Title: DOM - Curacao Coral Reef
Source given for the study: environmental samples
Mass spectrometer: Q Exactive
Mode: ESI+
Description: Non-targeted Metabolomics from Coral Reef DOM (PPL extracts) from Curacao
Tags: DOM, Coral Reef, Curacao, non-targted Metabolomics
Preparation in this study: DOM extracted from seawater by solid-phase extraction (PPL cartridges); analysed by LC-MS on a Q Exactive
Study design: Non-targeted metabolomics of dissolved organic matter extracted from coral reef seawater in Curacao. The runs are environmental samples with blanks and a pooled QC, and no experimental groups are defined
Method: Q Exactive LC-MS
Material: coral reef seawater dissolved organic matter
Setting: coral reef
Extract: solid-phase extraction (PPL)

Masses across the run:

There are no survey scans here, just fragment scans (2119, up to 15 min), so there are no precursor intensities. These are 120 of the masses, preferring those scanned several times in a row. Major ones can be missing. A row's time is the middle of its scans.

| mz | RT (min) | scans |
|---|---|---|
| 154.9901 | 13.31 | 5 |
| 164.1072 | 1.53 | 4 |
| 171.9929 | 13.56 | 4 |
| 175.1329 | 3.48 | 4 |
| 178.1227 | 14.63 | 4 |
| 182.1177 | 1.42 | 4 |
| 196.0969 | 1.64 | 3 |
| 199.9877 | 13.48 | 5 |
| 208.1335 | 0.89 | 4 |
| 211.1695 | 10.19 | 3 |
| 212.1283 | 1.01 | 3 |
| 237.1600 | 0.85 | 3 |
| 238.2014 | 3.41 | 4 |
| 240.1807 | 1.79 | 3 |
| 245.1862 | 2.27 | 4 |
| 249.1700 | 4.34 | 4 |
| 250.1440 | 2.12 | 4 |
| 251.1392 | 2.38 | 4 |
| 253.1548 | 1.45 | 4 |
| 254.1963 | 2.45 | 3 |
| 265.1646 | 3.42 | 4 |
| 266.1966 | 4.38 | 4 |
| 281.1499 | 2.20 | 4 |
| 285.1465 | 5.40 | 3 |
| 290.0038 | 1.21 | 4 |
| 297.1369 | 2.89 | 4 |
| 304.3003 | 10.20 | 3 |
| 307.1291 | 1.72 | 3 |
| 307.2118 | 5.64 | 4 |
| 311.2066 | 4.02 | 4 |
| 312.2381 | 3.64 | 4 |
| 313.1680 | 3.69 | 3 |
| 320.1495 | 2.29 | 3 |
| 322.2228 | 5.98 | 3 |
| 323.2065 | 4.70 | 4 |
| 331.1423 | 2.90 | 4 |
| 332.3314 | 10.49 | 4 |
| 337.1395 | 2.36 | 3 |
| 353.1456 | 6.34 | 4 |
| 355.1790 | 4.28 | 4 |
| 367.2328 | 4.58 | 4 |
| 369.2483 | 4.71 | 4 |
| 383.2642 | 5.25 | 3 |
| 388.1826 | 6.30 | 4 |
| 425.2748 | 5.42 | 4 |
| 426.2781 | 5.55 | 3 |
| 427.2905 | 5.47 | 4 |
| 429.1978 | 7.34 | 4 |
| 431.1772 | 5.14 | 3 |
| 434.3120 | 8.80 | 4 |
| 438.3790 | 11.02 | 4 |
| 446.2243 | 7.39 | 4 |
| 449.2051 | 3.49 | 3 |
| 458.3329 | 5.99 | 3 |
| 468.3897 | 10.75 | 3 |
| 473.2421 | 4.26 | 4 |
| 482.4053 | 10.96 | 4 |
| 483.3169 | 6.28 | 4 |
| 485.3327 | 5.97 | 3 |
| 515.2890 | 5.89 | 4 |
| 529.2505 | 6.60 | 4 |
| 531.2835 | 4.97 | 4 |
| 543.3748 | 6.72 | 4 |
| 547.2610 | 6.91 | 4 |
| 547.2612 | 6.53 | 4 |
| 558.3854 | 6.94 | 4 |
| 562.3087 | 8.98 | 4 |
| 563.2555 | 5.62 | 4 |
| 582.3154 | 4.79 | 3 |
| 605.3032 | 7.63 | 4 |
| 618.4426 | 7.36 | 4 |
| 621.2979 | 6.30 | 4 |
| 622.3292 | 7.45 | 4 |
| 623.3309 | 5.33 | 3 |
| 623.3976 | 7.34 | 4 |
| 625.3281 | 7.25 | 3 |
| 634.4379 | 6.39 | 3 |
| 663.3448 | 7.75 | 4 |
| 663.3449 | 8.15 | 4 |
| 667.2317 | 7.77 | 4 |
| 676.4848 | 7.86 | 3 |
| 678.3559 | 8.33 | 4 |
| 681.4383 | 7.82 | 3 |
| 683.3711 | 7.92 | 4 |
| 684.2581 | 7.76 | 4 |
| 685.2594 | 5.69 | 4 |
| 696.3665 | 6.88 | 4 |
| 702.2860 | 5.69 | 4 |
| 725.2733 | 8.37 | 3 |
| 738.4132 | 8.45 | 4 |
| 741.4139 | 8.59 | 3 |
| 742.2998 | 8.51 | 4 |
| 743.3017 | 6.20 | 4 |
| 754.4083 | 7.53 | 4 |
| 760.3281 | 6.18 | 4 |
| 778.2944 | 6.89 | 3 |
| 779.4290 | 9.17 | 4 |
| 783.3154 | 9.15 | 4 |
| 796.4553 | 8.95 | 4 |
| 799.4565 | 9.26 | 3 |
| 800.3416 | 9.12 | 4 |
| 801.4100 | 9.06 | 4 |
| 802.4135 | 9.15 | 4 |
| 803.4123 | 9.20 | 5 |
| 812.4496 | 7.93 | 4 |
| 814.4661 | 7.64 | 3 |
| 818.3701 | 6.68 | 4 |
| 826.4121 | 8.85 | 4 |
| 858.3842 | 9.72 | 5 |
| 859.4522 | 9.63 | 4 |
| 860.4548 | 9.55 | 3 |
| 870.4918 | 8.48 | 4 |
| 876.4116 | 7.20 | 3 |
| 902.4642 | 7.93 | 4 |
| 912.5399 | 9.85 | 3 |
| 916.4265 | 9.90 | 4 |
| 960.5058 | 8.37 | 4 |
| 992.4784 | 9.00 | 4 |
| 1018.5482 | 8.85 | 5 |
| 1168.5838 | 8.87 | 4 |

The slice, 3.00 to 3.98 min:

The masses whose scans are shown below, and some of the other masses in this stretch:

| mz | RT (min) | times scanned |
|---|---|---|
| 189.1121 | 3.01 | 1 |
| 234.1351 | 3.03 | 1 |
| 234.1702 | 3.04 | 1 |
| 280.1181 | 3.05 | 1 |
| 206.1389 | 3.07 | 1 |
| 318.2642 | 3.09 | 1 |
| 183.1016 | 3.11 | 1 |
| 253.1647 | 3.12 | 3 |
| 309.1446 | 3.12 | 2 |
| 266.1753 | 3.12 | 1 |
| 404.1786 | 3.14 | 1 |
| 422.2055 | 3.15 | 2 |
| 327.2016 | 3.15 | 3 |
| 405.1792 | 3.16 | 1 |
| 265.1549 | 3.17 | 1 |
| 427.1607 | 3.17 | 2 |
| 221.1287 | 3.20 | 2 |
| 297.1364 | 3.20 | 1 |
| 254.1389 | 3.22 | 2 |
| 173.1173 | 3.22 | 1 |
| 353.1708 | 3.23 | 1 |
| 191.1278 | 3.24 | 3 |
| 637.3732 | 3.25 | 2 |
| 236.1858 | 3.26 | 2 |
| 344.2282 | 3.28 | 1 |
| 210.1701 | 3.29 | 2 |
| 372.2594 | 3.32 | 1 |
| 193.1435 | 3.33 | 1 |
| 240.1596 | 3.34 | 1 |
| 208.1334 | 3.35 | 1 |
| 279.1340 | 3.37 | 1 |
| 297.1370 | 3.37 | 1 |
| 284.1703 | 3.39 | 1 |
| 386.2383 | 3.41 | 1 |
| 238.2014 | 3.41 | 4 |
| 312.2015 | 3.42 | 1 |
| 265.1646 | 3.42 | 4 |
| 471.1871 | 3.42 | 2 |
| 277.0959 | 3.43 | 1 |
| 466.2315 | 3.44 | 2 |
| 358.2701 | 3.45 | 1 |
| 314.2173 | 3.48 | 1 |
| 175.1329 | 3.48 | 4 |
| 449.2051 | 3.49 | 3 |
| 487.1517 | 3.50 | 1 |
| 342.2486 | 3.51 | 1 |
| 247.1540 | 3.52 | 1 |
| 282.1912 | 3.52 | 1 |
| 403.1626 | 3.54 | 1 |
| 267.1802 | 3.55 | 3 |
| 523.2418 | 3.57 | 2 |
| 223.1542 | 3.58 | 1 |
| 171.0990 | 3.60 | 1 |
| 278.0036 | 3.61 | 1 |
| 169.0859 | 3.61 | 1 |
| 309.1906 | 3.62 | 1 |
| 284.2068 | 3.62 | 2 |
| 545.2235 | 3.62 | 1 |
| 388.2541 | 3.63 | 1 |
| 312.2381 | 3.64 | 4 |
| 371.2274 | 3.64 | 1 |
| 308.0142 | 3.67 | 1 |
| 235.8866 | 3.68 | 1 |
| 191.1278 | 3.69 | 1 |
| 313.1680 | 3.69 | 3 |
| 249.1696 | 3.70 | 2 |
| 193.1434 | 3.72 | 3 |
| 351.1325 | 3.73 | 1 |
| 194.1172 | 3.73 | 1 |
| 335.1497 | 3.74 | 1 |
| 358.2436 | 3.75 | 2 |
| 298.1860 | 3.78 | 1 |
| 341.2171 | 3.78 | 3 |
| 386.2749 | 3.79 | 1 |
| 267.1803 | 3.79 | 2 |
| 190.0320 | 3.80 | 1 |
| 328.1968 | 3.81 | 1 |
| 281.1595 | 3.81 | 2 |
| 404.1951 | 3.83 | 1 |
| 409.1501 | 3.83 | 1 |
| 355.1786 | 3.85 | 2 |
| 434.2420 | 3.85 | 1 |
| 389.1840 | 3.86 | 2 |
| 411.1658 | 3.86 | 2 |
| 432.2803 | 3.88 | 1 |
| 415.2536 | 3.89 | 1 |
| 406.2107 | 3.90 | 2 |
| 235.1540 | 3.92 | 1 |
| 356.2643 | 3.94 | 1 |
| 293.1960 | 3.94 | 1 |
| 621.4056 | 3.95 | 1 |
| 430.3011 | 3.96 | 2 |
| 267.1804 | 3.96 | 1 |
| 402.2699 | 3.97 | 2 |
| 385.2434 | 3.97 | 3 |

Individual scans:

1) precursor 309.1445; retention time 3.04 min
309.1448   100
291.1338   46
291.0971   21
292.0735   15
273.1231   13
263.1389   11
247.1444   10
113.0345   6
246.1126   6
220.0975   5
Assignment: Ion formula C15H21N2O5+; adduct and structure open. Confidence 0.99.
Fragment ions: 113.0345 C4H5N2O2+; 220.0975 C12H14NO3+ loss of C3H7NO2; 246.1126 C14H16NO3+ loss of CH5NO2; 247.1444 C14H19N2O2+ loss of CH2O3; 263.1389 C14H19N2O3+ loss of CH2O2; 273.1231 C15H17N2O3+ loss of 2 H2O; 291.1338 C15H19N2O4+ loss of H2O; 309.1448 precursor

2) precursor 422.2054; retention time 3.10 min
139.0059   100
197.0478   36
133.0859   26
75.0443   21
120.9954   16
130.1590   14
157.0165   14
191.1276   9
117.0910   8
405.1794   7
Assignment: Likely formula C15H32O10S ([M+NH4]+, ion C15H36NO10S+). Confidence 0.71.
Fragment ions: 75.0443 C3H7O2+; 117.0910 C6H13O2+; 120.9954 C3H5O3S+; 133.0859 C6H13O3+; 139.0059 C3H7O4S+; 157.0165 C3H9O5S+; 191.1276 C9H19O4+; 197.0478 C6H13O5S+; 405.1794 C15H33O10S+ loss of NH3

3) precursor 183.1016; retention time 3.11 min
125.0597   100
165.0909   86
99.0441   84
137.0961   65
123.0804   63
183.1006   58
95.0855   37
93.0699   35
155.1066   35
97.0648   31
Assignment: Ion formula C10H15O3+; adduct and structure open. Confidence 1.00.
Fragment ions: 93.0699 C7H9+ loss of C3H6O3; 95.0855 C7H11+ loss of C3H4O3; 97.0648 C6H9O+ loss of C4H6O2; 99.0441 C5H7O2+ loss of C5H8O; 123.0804 C8H11O+ loss of C2H4O2; 125.0597 C7H9O2+ loss of C3H6O; 137.0961 C9H13O+ loss of CH2O2; 155.1066 C9H15O2+ loss of CO; 165.0909 C10H13O2+ loss of H2O; 183.1006 precursor

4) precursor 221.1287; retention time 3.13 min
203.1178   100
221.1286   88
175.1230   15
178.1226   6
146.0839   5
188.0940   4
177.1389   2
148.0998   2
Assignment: Likely formula C12H16N2O2 ([M+H]+, ion C12H17N2O2+). Confidence 0.74.
Fragment ions: 175.1230 C11H15N2+ loss of CH2O2; 178.1226 C11H16NO+ loss of HNCO; 203.1178 C12H15N2O+ loss of H2O; 221.1286 precursor

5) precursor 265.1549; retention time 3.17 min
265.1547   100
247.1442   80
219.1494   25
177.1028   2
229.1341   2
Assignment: Ion formula C14H21N2O3+; adduct and structure open. Confidence 1.00.
Fragment ions: 219.1494 C13H19N2O+ loss of CH2O2; 247.1442 C14H19N2O2+ loss of H2O; 265.1547 precursor

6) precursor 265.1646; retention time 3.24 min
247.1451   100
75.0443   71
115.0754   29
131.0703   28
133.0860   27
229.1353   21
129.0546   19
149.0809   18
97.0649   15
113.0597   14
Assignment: By mass alone: 149.0809 C6H13O4+, 133.0860 C6H13O3+, 131.0703 C6H11O3+, 115.0754 C6H11O2+, 75.0443 C3H7O2+. Often a marker: 133.0860 (polyethylene glycol unit); isomers are possible. Formula: undetermined. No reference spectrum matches.

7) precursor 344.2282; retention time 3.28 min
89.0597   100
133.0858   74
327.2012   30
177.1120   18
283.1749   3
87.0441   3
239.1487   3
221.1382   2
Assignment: [M+NH4]+ of C14H30O8: heptaethylene glycol, OCCOCCOCCOCCOCCOCCOCCO. Confidence 0.96.
Fragment ions: 89.0597 C4H9O2+ (*CCOCCO); 133.0858 C6H13O3+ (*CCOCCOCCO); 177.1120 C8H17O4+ (*CCOCCOCCOCCO); 327.2012 C14H31O8+ loss of NH3
Structure candidates for C14H30O8 [M+NH4]+, most likely first: heptaethylene glycol, OCCOCCOCCOCCOCCOCCOCCO (0.96); none of these (0.04)

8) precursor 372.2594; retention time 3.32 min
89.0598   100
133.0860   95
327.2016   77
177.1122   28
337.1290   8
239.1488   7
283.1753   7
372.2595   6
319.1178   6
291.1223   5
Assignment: Likely formula C16H34O8 ([M+NH4]+, ion C16H38NO8+). Confidence 0.96.
Fragment ions: 89.0598 C4H9O2+; 133.0860 C6H13O3+; 177.1122 C8H17O4+; 239.1488 C10H23O6+; 283.1753 C12H27O7+ loss of C4H11NO; 327.2016 C14H31O8+ loss of C2H7N; 372.2595 precursor
Structure candidates for C16H34O8 [M+NH4]+, most likely first: CCOCCOCCOCCOCCOCCOCCOCCO (0.20); none of these (0.80)

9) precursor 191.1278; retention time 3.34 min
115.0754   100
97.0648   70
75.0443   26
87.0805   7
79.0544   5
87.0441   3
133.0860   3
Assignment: Ion formula C9H19O4+; adduct and structure open. Confidence 1.00.
Fragment ions: 75.0443 C3H7O2+; 79.0544 C6H7+; 87.0805 C5H11O+; 97.0648 C6H9O+; 115.0754 C6H11O2+ loss of C3H8O2

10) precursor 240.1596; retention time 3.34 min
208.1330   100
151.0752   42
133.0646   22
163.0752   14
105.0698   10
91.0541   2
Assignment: Likely formula C13H21NO3 ([M+H]+, ion C13H22NO3+). Confidence 0.97.
Fragment ions: 105.0698 C8H9+; 151.0752 C9H11O2+ loss of C4H11NO; 163.0752 C10H11O2+; 208.1330 C12H18NO2+ loss of CH4O

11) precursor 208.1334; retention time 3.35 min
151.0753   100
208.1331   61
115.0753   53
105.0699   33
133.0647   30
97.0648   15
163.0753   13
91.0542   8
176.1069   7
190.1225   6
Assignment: Ion formula C12H18NO2+; adduct and structure open. Confidence 0.95.
Fragment ions: 91.0542 C7H7+; 97.0648 C6H9O+; 105.0699 C8H9+; 115.0753 C6H11O2+ loss of C6H7N; 133.0647 C9H9O+ loss of C3H9NO; 151.0753 C9H11O2+ loss of C3H7N; 163.0753 C10H11O2+ loss of C2H7N; 176.1069 C11H14NO+ loss of CH4O; 190.1225 C12H16NO+ loss of H2O; 208.1331 precursor

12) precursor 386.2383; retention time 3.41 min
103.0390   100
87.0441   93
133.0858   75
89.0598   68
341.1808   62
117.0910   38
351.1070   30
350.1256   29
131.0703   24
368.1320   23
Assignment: Likely formula C16H32O9 ([M+NH4]+, ion C16H36NO9+). Confidence 0.93.
Fragment ions: 87.0441 C4H7O2+; 89.0598 C4H9O2+; 103.0390 C4H7O3+; 117.0910 C6H13O2+; 131.0703 C6H11O3+; 133.0858 C6H13O3+; 341.1808 C14H29O9+ loss of C2H7N
Structure candidates for C16H32O9 [M+NH4]+, most likely first: CCOC(=O)COCCOCCOCCOCCOCCOCCO (0.15); none of these (0.85)

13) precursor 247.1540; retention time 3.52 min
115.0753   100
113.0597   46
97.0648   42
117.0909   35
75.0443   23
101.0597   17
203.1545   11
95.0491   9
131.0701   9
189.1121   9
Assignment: Ranked ion formulas (unconfirmed): C12H23O5+, score 0.74. If right, neutral C12H22O5, [M+H]+. If C12H23O5+: assigned product ions: 189.1121 C9H17O4+, 131.0701 C6H11O3+, 117.0909 C6H13O2+, 115.0753 C6H11O2+, 113.0597 C6H9O2+, 101.0597 C5H9O2+, 97.0648 C6H9O+, 95.0491 C6H7O+, 75.0443 C3H7O2+. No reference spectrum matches.

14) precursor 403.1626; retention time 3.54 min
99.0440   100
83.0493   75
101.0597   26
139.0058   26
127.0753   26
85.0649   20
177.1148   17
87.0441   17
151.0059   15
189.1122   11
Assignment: By mass alone: 127.0753 C7H11O2+, 101.0597 C5H9O2+, 99.0440 C5H7O2+, 87.0441 C4H7O2+, 85.0649 C5H9O+, 83.0493 C5H7O+. Formula: undetermined. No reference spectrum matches.

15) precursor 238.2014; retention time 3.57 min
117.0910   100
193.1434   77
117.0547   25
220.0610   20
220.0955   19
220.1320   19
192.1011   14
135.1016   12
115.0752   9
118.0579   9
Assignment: Ion formula probably C11H28NO4+. Confidence 0.55.
Fragment ions: 115.0752 C6H11O2+; 117.0547 C5H9O3+; 117.0910 C6H13O2+; 135.1016 C6H15O3+; 193.1434 C9H21O4+ loss of C2H7N

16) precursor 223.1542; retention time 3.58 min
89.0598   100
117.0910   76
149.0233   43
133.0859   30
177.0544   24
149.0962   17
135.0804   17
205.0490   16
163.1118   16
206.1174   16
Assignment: By mass alone: 133.0859 C6H13O3+, 117.0910 C6H13O2+, 89.0598 C4H9O2+. Often a marker: 133.0859 (polyethylene glycol unit), 89.0598 (polyethylene glycol unit); isomers are possible. Formula: undetermined. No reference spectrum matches.

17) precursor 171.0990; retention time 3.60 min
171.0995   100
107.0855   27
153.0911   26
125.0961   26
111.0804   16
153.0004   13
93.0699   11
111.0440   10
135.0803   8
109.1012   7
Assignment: Ion formula probably C7H16NaO3+. This ion alone may not settle the call.

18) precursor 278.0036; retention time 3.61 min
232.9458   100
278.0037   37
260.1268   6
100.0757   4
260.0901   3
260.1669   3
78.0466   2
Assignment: Mass differences fit C2H7N to 232.9458. Ranked ion formulas (unconfirmed): C6H10NNaO8P+, score 0.48; C13H9ClNO2S+, score 0.10. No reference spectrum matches.

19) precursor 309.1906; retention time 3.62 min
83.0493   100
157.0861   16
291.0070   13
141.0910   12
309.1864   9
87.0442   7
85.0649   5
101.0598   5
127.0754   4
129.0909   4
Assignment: Likely formula C14H28O7 ([M+H]+, ion C14H29O7+). Confidence 0.71.
Fragment ions: 83.0493 C5H7O+; 85.0649 C5H9O+; 87.0442 C4H7O2+; 101.0598 C5H9O2+; 127.0754 C7H11O2+; 141.0910 C8H13O2+; 157.0861 C8H13O3+

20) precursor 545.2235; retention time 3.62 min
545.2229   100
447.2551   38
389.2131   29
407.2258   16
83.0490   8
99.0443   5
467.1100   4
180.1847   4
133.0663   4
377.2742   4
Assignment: By mass alone: 99.0443 C5H7O2+, 83.0490 C5H7O+. Formula: undetermined. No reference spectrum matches.

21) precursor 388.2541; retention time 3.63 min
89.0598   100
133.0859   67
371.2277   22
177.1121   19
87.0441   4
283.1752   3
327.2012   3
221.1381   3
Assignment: [M+NH4]+ of C16H34O9: Octaethylene glycol, OCCOCCOCCOCCOCCOCCOCCOCCO. Confidence 0.91.
Fragment ions: 89.0598 C4H9O2+ (*CCOCCO); 133.0859 C6H13O3+ (*CCOCCOCCO); 177.1121 C8H17O4+ (*CCOCCOCCOCCO); 371.2277 C16H35O9+ loss of NH3
Structure candidates for C16H34O9 [M+NH4]+, most likely first: Octaethylene glycol, OCCOCCOCCOCCOCCOCCOCCOCCO (0.91); none of these (0.09)

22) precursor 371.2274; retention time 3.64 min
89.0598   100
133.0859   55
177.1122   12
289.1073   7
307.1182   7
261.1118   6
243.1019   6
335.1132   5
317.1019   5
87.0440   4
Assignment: Elutes with scan 21, and together they fit one molecule, C16H34O9, as [M+NH4]+ there and [M+H]+ here. [M+H]+ of C16H34O9; best candidate, uncertain: Octaethylene glycol, OCCOCCOCCOCCOCCOCCOCCOCCO. Confidence 0.63.
Fragment ions: 87.0440 C4H7O2+; 89.0598 C4H9O2+; 133.0859 C6H13O3+; 177.1122 C8H17O4+
Structure candidates for C16H34O9 [M+H]+, most likely first: Octaethylene glycol, OCCOCCOCCOCCOCCOCCOCCOCCO (0.63); none of these (0.37)

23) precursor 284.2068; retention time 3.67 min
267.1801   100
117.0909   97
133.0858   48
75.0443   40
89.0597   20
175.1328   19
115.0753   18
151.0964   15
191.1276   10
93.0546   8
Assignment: Likely formula C12H26O6 ([M+NH4]+, ion C12H30NO6+). Confidence 0.99. Likely class: Glycerolipids.
Fragment ions: 75.0443 C3H7O2+; 89.0597 C4H9O2+; 93.0546 C3H9O3+; 115.0753 C6H11O2+; 117.0909 C6H13O2+; 133.0858 C6H13O3+; 151.0964 C6H15O4+; 175.1328 C9H19O3+; 191.1276 C9H19O4+; 267.1801 C12H27O6+ loss of NH3
Structure candidates for C12H26O6 [M+NH4]+, most likely first: CC(CO)OCC(C)OCC(C)OCC(O)CO (0.09); OCCCOCCCOCCCOCC(O)CO (in silico) (0.09); 3-[2-[2-(2-hydroxypropoxy)propoxy]propoxy]propane-1,2-diol, CC(O)COC(C)COC(C)COCC(O)CO (0.08); 3-[2,3-bis(3-hydroxypropoxy)propoxy]propan-1-ol, OCCCOCC(COCCCO)OCCCO (0.03); none of these (0.71)

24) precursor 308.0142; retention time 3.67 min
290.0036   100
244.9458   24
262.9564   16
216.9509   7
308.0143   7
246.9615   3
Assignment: Mass differences fit H2O to 290.0036, C2H7N to 262.9564. Ranked ion formulas (unconfirmed): C7H12NNaO9P+, score 0.64; C14H11ClNO3S+, score 0.17; C8H12ClNNaO8+, score 0.11. If right, neutral C7H12NO9P, [M+Na]+. If C7H12NNaO9P+: peaks explained: 290.0036 C7H10NNaO8P+, 262.9564 C5H5NaO9P+, 216.9509 C4H3NaO7P+. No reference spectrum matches.

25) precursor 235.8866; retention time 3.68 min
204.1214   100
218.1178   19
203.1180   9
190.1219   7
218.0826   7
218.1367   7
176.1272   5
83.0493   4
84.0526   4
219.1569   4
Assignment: Ion formula probably C7HBrClNNa+.

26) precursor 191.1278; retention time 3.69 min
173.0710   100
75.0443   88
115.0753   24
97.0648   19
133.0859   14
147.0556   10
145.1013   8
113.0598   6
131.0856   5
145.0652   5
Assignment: Ion formula probably C9H19O4+. Confidence 0.89.
Fragment ions: 75.0443 C3H7O2+; 97.0648 C6H9O+; 113.0598 C6H9O2+; 115.0753 C6H11O2+ loss of C3H8O2; 133.0859 C6H13O3+ loss of C3H6O

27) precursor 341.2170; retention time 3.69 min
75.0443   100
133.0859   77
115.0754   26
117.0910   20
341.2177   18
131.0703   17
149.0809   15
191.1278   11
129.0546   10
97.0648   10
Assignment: Likely formula C15H32O8 ([M+H]+, ion C15H33O8+). Confidence 0.96.
Fragment ions: 75.0443 C3H7O2+; 97.0648 C6H9O+; 115.0754 C6H11O2+; 117.0910 C6H13O2+; 129.0546 C6H9O3+; 131.0703 C6H11O3+; 133.0859 C6H13O3+; 149.0809 C6H13O4+; 191.1278 C9H19O4+; 341.2177 precursor

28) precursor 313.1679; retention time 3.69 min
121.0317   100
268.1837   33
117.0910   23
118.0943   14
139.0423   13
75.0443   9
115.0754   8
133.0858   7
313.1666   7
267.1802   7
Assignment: By mass alone: 133.0858 C6H13O3+, 117.0910 C6H13O2+, 115.0754 C6H11O2+, 75.0443 C3H7O2+. Formula: undetermined. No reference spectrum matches.

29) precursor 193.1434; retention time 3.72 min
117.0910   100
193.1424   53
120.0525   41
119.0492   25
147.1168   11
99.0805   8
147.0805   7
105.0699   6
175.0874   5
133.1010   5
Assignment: Likely formula C9H20O4 ([M+H]+, ion C9H21O4+). Confidence 0.95. Likely class: Organooxygen compounds.
Fragment ions: 99.0805 C6H11O+; 105.0699 C8H9+; 117.0910 C6H13O2+ loss of C3H8O2; 193.1424 precursor
Structure candidates for C9H20O4 [M+H]+, most likely first: 3-[3-(3-hydroxypropoxy)propoxy]propan-1-ol, OCCCOCCCOCCCO (0.06); 1-[2-(2-hydroxypropoxy)propoxy]propan-2-ol, CC(O)COCC(C)OCC(C)O (0.06); 2-[2-(2-hydroxypropoxy)propoxy]propan-1-ol, CC(O)COC(C)COC(C)CO (0.04); 2-[1-(2-hydroxypropoxy)propan-2-yloxy]propan-1-ol, CC(O)COCC(C)OC(C)CO (0.04); none of these (0.80)

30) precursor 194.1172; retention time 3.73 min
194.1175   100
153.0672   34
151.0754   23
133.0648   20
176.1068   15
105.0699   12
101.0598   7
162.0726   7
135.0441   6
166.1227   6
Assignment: Ion formula probably C11H16NO2+. Confidence 0.84.
Fragment ions: 101.0598 C5H9O2+ loss of C6H7N; 105.0699 C8H9+ loss of C3H7NO2; 133.0648 C9H9O+ loss of C2H7NO; 135.0441 C8H7O2+ loss of C3H9N; 151.0754 C9H11O2+ loss of C2H5N; 166.1227 C10H16NO+ loss of CO; 176.1068 C11H14NO+ loss of H2O; 194.1175 precursor

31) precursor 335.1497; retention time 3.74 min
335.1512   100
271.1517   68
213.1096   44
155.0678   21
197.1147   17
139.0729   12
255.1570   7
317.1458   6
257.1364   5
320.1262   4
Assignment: Ion formula probably C13H28NaO6S+. Confidence 0.64.
Fragment ions: 139.0729 C6H12NaO2+; 155.0678 C6H12NaO3+; 197.1147 C9H18NaO3+; 213.1096 C9H18NaO4+; 255.1570 C12H24NaO4+ loss of CH4O2S; 257.1364 C11H22NaO5+ loss of C2H6OS; 271.1517 C12H24NaO5+ loss of CH4OS; 335.1512 precursor

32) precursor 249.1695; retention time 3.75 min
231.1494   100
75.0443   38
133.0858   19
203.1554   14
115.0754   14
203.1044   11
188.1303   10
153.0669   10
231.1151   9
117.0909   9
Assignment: Elutes with scan 23, and the two masses fit one molecule, C12H26O6, as [M+NH4]+ there and [M+H-H2O]+ here. Without that clue: By mass alone: 133.0858 C6H13O3+, 117.0909 C6H13O2+, 115.0754 C6H11O2+, 75.0443 C3H7O2+. Often a marker: 133.0858 (polyethylene glycol unit); isomers are possible. Formula: undetermined. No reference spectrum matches.

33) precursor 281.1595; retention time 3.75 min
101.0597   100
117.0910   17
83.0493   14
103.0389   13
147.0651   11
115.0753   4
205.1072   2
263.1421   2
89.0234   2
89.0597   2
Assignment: Likely formula C12H24O7 ([M+H]+, ion C12H25O7+). Confidence 0.88.
Fragment ions: 83.0493 C5H7O+; 101.0597 C5H9O2+; 103.0389 C4H7O3+; 117.0910 C6H13O2+; 147.0651 C6H11O4+

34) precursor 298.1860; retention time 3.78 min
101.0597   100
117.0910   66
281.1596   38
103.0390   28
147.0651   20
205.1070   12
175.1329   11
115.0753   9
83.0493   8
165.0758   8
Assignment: Elutes with scan 33, and together they fit one molecule, C12H24O7, as [M+H]+ there and [M+NH4]+ here. So this ion is probably C12H28NO7+.
Fragment ions: 83.0493 C5H7O+; 101.0597 C5H9O2+; 103.0390 C4H7O3+; 115.0753 C6H11O2+; 117.0910 C6H13O2+; 147.0651 C6H11O4+; 165.0758 C6H13O5+; 175.1329 C9H19O3+; 205.1070 C9H17O5+; 281.1596 C12H25O7+ loss of NH3

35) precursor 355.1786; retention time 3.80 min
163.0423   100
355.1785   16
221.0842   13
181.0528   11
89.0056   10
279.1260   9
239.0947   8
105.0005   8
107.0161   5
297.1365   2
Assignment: Ranked ion formulas (unconfirmed): C17H28N2O4P+, score 0.54; C15H31O7S+, score 0.45. If right, neutral C17H27N2O4P, [M+H]+. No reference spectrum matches.

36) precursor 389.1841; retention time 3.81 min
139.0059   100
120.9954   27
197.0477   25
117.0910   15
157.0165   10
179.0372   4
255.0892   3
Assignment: Likely formula C15H32O9S ([M+H]+, ion C15H33O9S+). Confidence 0.95.
Fragment ions: 117.0910 C6H13O2+; 120.9954 C3H5O3S+; 139.0059 C3H7O4S+; 157.0165 C3H9O5S+; 197.0477 C6H13O5S+

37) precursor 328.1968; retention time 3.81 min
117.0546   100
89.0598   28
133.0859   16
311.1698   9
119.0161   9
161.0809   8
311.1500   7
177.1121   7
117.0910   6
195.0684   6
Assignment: Tentatively COC(=O)COCCOCCOCCOCCOCCO or a related isomer (C13H26O8, [M+NH4]+). Confidence 0.52.
Fragment ions: 89.0598 C4H9O2+; 117.0546 C5H9O3+; 117.0910 C6H13O2+; 133.0859 C6H13O3+; 161.0809 C7H13O4+; 177.1121 C8H17O4+; 311.1698 C13H27O8+ loss of NH3
Structure candidates for C13H26O8 [M+NH4]+, most likely first: COC(=O)COCCOCCOCCOCCOCCO (0.24); none of these (0.76)

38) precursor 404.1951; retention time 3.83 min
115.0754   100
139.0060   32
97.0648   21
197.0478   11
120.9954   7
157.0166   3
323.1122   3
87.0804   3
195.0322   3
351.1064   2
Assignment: By mass alone: 115.0754 C6H11O2+, 97.0648 C6H9O+. Ranked ion formulas (unconfirmed): C15H34NO9S+, score 0.14. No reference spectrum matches.

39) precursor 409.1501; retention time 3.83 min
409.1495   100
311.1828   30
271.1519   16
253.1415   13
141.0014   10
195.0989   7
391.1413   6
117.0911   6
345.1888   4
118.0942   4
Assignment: Ion formula C20H25O9+; adduct and structure open. This scan alone may not settle the call.

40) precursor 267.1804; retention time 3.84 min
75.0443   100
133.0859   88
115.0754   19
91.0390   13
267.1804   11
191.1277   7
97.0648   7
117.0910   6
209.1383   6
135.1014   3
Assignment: Ion formula C12H27O6+; adduct and structure open. Confidence 1.00.
Fragment ions: 75.0443 C3H7O2+; 91.0390 C3H7O3+; 97.0648 C6H9O+; 115.0754 C6H11O2+; 117.0910 C6H13O2+; 133.0859 C6H13O3+; 191.1277 C9H19O4+ loss of C3H8O2; 209.1383 C9H21O5+ loss of C3H6O; 267.1804 precursor

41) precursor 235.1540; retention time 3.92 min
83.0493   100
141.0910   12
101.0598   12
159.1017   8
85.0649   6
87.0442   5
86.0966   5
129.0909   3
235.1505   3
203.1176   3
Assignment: Ion formula C11H23O5+; adduct and structure open. Confidence 0.99.
Fragment ions: 83.0493 C5H7O+; 85.0649 C5H9O+; 87.0442 C4H7O2+; 101.0598 C5H9O2+; 141.0910 C8H13O2+; 159.1017 C8H15O3+ loss of C3H8O2

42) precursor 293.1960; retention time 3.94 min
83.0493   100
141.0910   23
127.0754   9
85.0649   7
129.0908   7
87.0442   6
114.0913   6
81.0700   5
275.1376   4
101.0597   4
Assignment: Likely formula C14H28O6 ([M+H]+, ion C14H29O6+). Confidence 0.90.
Fragment ions: 81.0700 C6H9+; 83.0493 C5H7O+; 85.0649 C5H9O+; 87.0442 C4H7O2+; 101.0597 C5H9O2+; 127.0754 C7H11O2+; 129.0908 C7H13O2+; 141.0910 C8H13O2+

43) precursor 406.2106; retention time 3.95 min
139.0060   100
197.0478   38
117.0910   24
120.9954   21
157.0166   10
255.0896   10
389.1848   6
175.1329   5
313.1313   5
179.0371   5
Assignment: Comes out with scan 36, and the two masses fit one molecule, C15H32O9S, as [M+H]+ there and [M+NH4]+ here. So this ion is probably C15H36NO9S+.
Fragment ions: 117.0910 C6H13O2+; 120.9954 C3H5O3S+; 139.0060 C3H7O4S+; 157.0166 C3H9O5S+; 175.1329 C9H19O3+; 179.0371 C6H11O4S+; 197.0478 C6H13O5S+; 313.1313 C12H25O7S+; 389.1848 C15H33O9S+ loss of NH3
Structure candidates for C15H32O9S [M+NH4]+, most likely first: CC(CO)OCC(C)OCC(C)OCC(C)OCC(O)CS(=O)(=O)O (in silico) (0.06); CC(O)COC(C)COC(C)COC(C)COCC(O)CS(=O)(=O)O (in silico) (0.04); none of these (0.90)

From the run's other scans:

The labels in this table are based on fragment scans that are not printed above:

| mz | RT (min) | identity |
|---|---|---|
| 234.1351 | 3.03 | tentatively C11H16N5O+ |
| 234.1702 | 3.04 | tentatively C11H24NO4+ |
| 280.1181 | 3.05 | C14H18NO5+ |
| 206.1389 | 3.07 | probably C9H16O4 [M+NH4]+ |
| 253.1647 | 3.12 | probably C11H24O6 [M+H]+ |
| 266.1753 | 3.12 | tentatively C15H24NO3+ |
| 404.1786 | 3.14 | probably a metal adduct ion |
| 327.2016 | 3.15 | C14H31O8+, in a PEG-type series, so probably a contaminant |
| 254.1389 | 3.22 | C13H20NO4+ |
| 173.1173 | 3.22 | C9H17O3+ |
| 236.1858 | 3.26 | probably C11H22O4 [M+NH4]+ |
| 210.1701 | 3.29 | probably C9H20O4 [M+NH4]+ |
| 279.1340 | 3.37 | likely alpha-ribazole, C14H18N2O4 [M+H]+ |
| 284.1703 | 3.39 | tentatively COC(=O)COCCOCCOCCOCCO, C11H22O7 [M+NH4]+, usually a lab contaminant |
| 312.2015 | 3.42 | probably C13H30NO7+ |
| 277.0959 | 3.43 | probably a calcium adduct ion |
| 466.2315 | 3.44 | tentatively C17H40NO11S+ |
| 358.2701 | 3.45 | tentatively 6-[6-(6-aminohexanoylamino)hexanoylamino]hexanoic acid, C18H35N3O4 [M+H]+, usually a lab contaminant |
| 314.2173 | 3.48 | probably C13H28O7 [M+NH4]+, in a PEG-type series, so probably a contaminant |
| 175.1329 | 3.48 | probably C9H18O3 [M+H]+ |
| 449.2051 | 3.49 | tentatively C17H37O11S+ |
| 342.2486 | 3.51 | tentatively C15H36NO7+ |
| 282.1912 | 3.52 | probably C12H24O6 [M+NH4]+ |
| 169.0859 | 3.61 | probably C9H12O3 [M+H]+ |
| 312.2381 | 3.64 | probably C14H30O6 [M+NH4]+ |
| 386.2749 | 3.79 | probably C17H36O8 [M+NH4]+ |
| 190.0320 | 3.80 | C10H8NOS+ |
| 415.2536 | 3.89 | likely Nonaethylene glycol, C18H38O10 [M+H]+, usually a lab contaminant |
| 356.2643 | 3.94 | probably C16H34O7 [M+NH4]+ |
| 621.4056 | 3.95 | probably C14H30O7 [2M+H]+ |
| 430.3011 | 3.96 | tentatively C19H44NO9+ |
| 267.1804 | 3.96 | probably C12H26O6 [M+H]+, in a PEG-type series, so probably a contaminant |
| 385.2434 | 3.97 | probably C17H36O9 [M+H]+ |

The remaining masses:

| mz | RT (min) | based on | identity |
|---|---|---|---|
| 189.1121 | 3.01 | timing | probably [M+H]+ of the molecule that gives 206.1389 (C9H16O4) |
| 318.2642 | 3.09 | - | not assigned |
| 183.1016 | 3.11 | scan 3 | C10H15O3+ |
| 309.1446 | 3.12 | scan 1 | C15H21N2O5+ |
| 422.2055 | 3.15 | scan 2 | probably C15H32O10S [M+NH4]+ |
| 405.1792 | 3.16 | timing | probably [M+H]+ of the molecule that gives 422.2055 (C15H32O10S) |
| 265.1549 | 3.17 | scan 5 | C14H21N2O3+ |
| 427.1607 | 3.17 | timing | probably [M+Na]+ of the molecule that gives 422.2055 (C15H32O10S) |
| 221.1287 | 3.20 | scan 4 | probably C12H16N2O2 [M+H]+ |
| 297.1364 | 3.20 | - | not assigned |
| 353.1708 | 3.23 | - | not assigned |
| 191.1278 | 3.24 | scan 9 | C9H19O4+ |
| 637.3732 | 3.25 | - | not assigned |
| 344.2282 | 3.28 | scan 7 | heptaethylene glycol, C14H30O8 [M+NH4]+, usually a lab contaminant |
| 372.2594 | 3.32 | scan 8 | probably C16H34O8 [M+NH4]+ |
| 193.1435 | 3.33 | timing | probably [M+H]+ of the molecule that gives 210.1701 (C9H20O4) |
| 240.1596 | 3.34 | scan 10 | probably C13H21NO3 [M+H]+ |
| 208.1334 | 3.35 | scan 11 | C12H18NO2+ |
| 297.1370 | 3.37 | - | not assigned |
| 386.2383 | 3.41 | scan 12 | probably C16H32O9 [M+NH4]+ |
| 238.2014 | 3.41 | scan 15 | tentatively C11H28NO4+ |
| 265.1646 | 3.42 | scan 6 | not assigned |
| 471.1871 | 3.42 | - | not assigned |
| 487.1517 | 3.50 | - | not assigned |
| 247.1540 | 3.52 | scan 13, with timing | probably [M+H-H2O]+ of the molecule that gives 282.1912 (C12H24O6) |
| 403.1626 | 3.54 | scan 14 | not assigned |
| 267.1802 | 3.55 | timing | probably [M+H]+ of the molecule that gives 284.2068 (C12H26O6), in a PEG-type series, so probably a contaminant |
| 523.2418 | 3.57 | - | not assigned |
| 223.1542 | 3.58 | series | probably a PEG-type polymer or detergent, one of a series with steps of C2H4O |
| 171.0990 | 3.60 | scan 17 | tentatively C7H16NaO3+ |
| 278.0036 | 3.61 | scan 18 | not assigned |
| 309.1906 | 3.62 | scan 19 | probably C14H28O7 [M+H]+ |
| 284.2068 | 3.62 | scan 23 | probably C12H26O6 [M+NH4]+, in a PEG-type series, so probably a contaminant |
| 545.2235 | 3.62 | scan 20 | not assigned |
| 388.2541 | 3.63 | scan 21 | Octaethylene glycol, C16H34O9 [M+NH4]+, usually a lab contaminant |
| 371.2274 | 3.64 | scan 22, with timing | probably [M+H]+ of the molecule that gives 388.2541 (Octaethylene glycol), usually a lab contaminant |
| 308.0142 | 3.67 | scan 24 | not assigned |
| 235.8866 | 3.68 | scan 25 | tentatively C7HBrClNNa+ |
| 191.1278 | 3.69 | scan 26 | tentatively C9H19O4+ |
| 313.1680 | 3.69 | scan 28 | not assigned |
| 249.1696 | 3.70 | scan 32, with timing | probably [M+H-H2O]+ of the molecule that gives 284.2068 (C12H26O6), in a PEG-type series, so probably a contaminant |
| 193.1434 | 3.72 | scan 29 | probably C9H20O4 [M+H]+ |
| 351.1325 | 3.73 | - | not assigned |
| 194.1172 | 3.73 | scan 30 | tentatively C11H16NO2+ |
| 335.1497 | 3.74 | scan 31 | tentatively C13H28NaO6S+ |
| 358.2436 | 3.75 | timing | probably [M+NH4]+ of the molecule that gives 341.2171 (C15H32O8) |
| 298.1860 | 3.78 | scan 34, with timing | probably [M+NH4]+ of the molecule that gives 281.1595 (C12H24O7) |
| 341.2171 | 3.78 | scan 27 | probably C15H32O8 [M+H]+ |
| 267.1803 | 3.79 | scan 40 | C12H27O6+, in a PEG-type series, so probably a contaminant |
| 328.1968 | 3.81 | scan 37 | tentatively COC(=O)COCCOCCOCCOCCOCCO or an isomer, C13H26O8 [M+NH4]+, usually a lab contaminant |
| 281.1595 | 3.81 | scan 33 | probably C12H24O7 [M+H]+ |
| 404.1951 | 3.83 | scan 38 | not assigned |
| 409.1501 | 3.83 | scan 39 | probably C20H25O9+ |
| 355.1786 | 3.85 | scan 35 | not assigned |
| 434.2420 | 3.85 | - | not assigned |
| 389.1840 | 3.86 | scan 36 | probably C15H32O9S [M+H]+ |
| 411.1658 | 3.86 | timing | probably [M+Na]+ of the molecule that gives 389.1840 (C15H32O9S) |
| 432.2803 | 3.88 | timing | probably [M+NH4]+ of the molecule that gives 415.2536 (likely Nonaethylene glycol), usually a lab contaminant |
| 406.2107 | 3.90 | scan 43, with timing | probably [M+NH4]+ of the molecule that gives 389.1840 (C15H32O9S) |
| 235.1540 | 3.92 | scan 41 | C11H23O5+ |
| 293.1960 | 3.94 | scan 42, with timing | probably [M+H-H2O]+ of the molecule that gives 621.4056 (C14H30O7) |
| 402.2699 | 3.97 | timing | probably [M+NH4]+ of the molecule that gives 385.2434 (C17H36O9) |

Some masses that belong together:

- At 3.07 min, 2 masses probably come from one molecule, C9H16O4: 206.1389 [M+NH4]+ and 189.1121 [M+H]+.
- At 3.15 min, 3 masses probably come from one molecule, C15H32O10S: 422.2055 [M+NH4]+, 405.1792 [M+H]+ and 427.1607 [M+Na]+.
- At 3.29 min, 2 masses probably come from one molecule, C9H20O4: 210.1701 [M+NH4]+ and 193.1435 [M+H]+.
- At 3.52 min, 2 masses probably come from one molecule, C12H24O6: 282.1912 [M+NH4]+ and 247.1540 [M+H-H2O]+.
- At 3.62 min, 3 masses probably come from one molecule, C12H26O6, in a PEG-type series, so probably a contaminant: 284.2068 [M+NH4]+, 267.1802 [M+H]+ and 249.1696 [M+H-H2O]+.
- At 3.63 min, 2 masses probably come from one molecule, Octaethylene glycol (C16H34O9), usually a lab contaminant: 388.2541 [M+NH4]+ and 371.2274 [M+H]+.
- At 3.78 min, 2 masses probably come from one molecule, C15H32O8: 341.2171 [M+H]+ and 358.2436 [M+NH4]+.
- At 3.81 min, 2 masses probably come from one molecule, C12H24O7: 281.1595 [M+H]+ and 298.1860 [M+NH4]+.
- At 3.86 min, 3 masses probably come from one molecule, C15H32O9S: 389.1840 [M+H]+, 411.1658 [M+Na]+ and 406.2107 [M+NH4]+.
- At 3.89 min, 2 masses probably come from one molecule, likely Nonaethylene glycol (C18H38O10), usually a lab contaminant: 415.2536 [M+H]+ and 432.2803 [M+NH4]+.
- At 3.95 min, 2 masses probably come from one molecule, C14H30O7: 621.4056 [2M+H]+ and 293.1960 [M+H-H2O]+.
- At 3.97 min, 2 masses probably come from one molecule, C17H36O9: 385.2434 [M+H]+ and 402.2699 [M+NH4]+.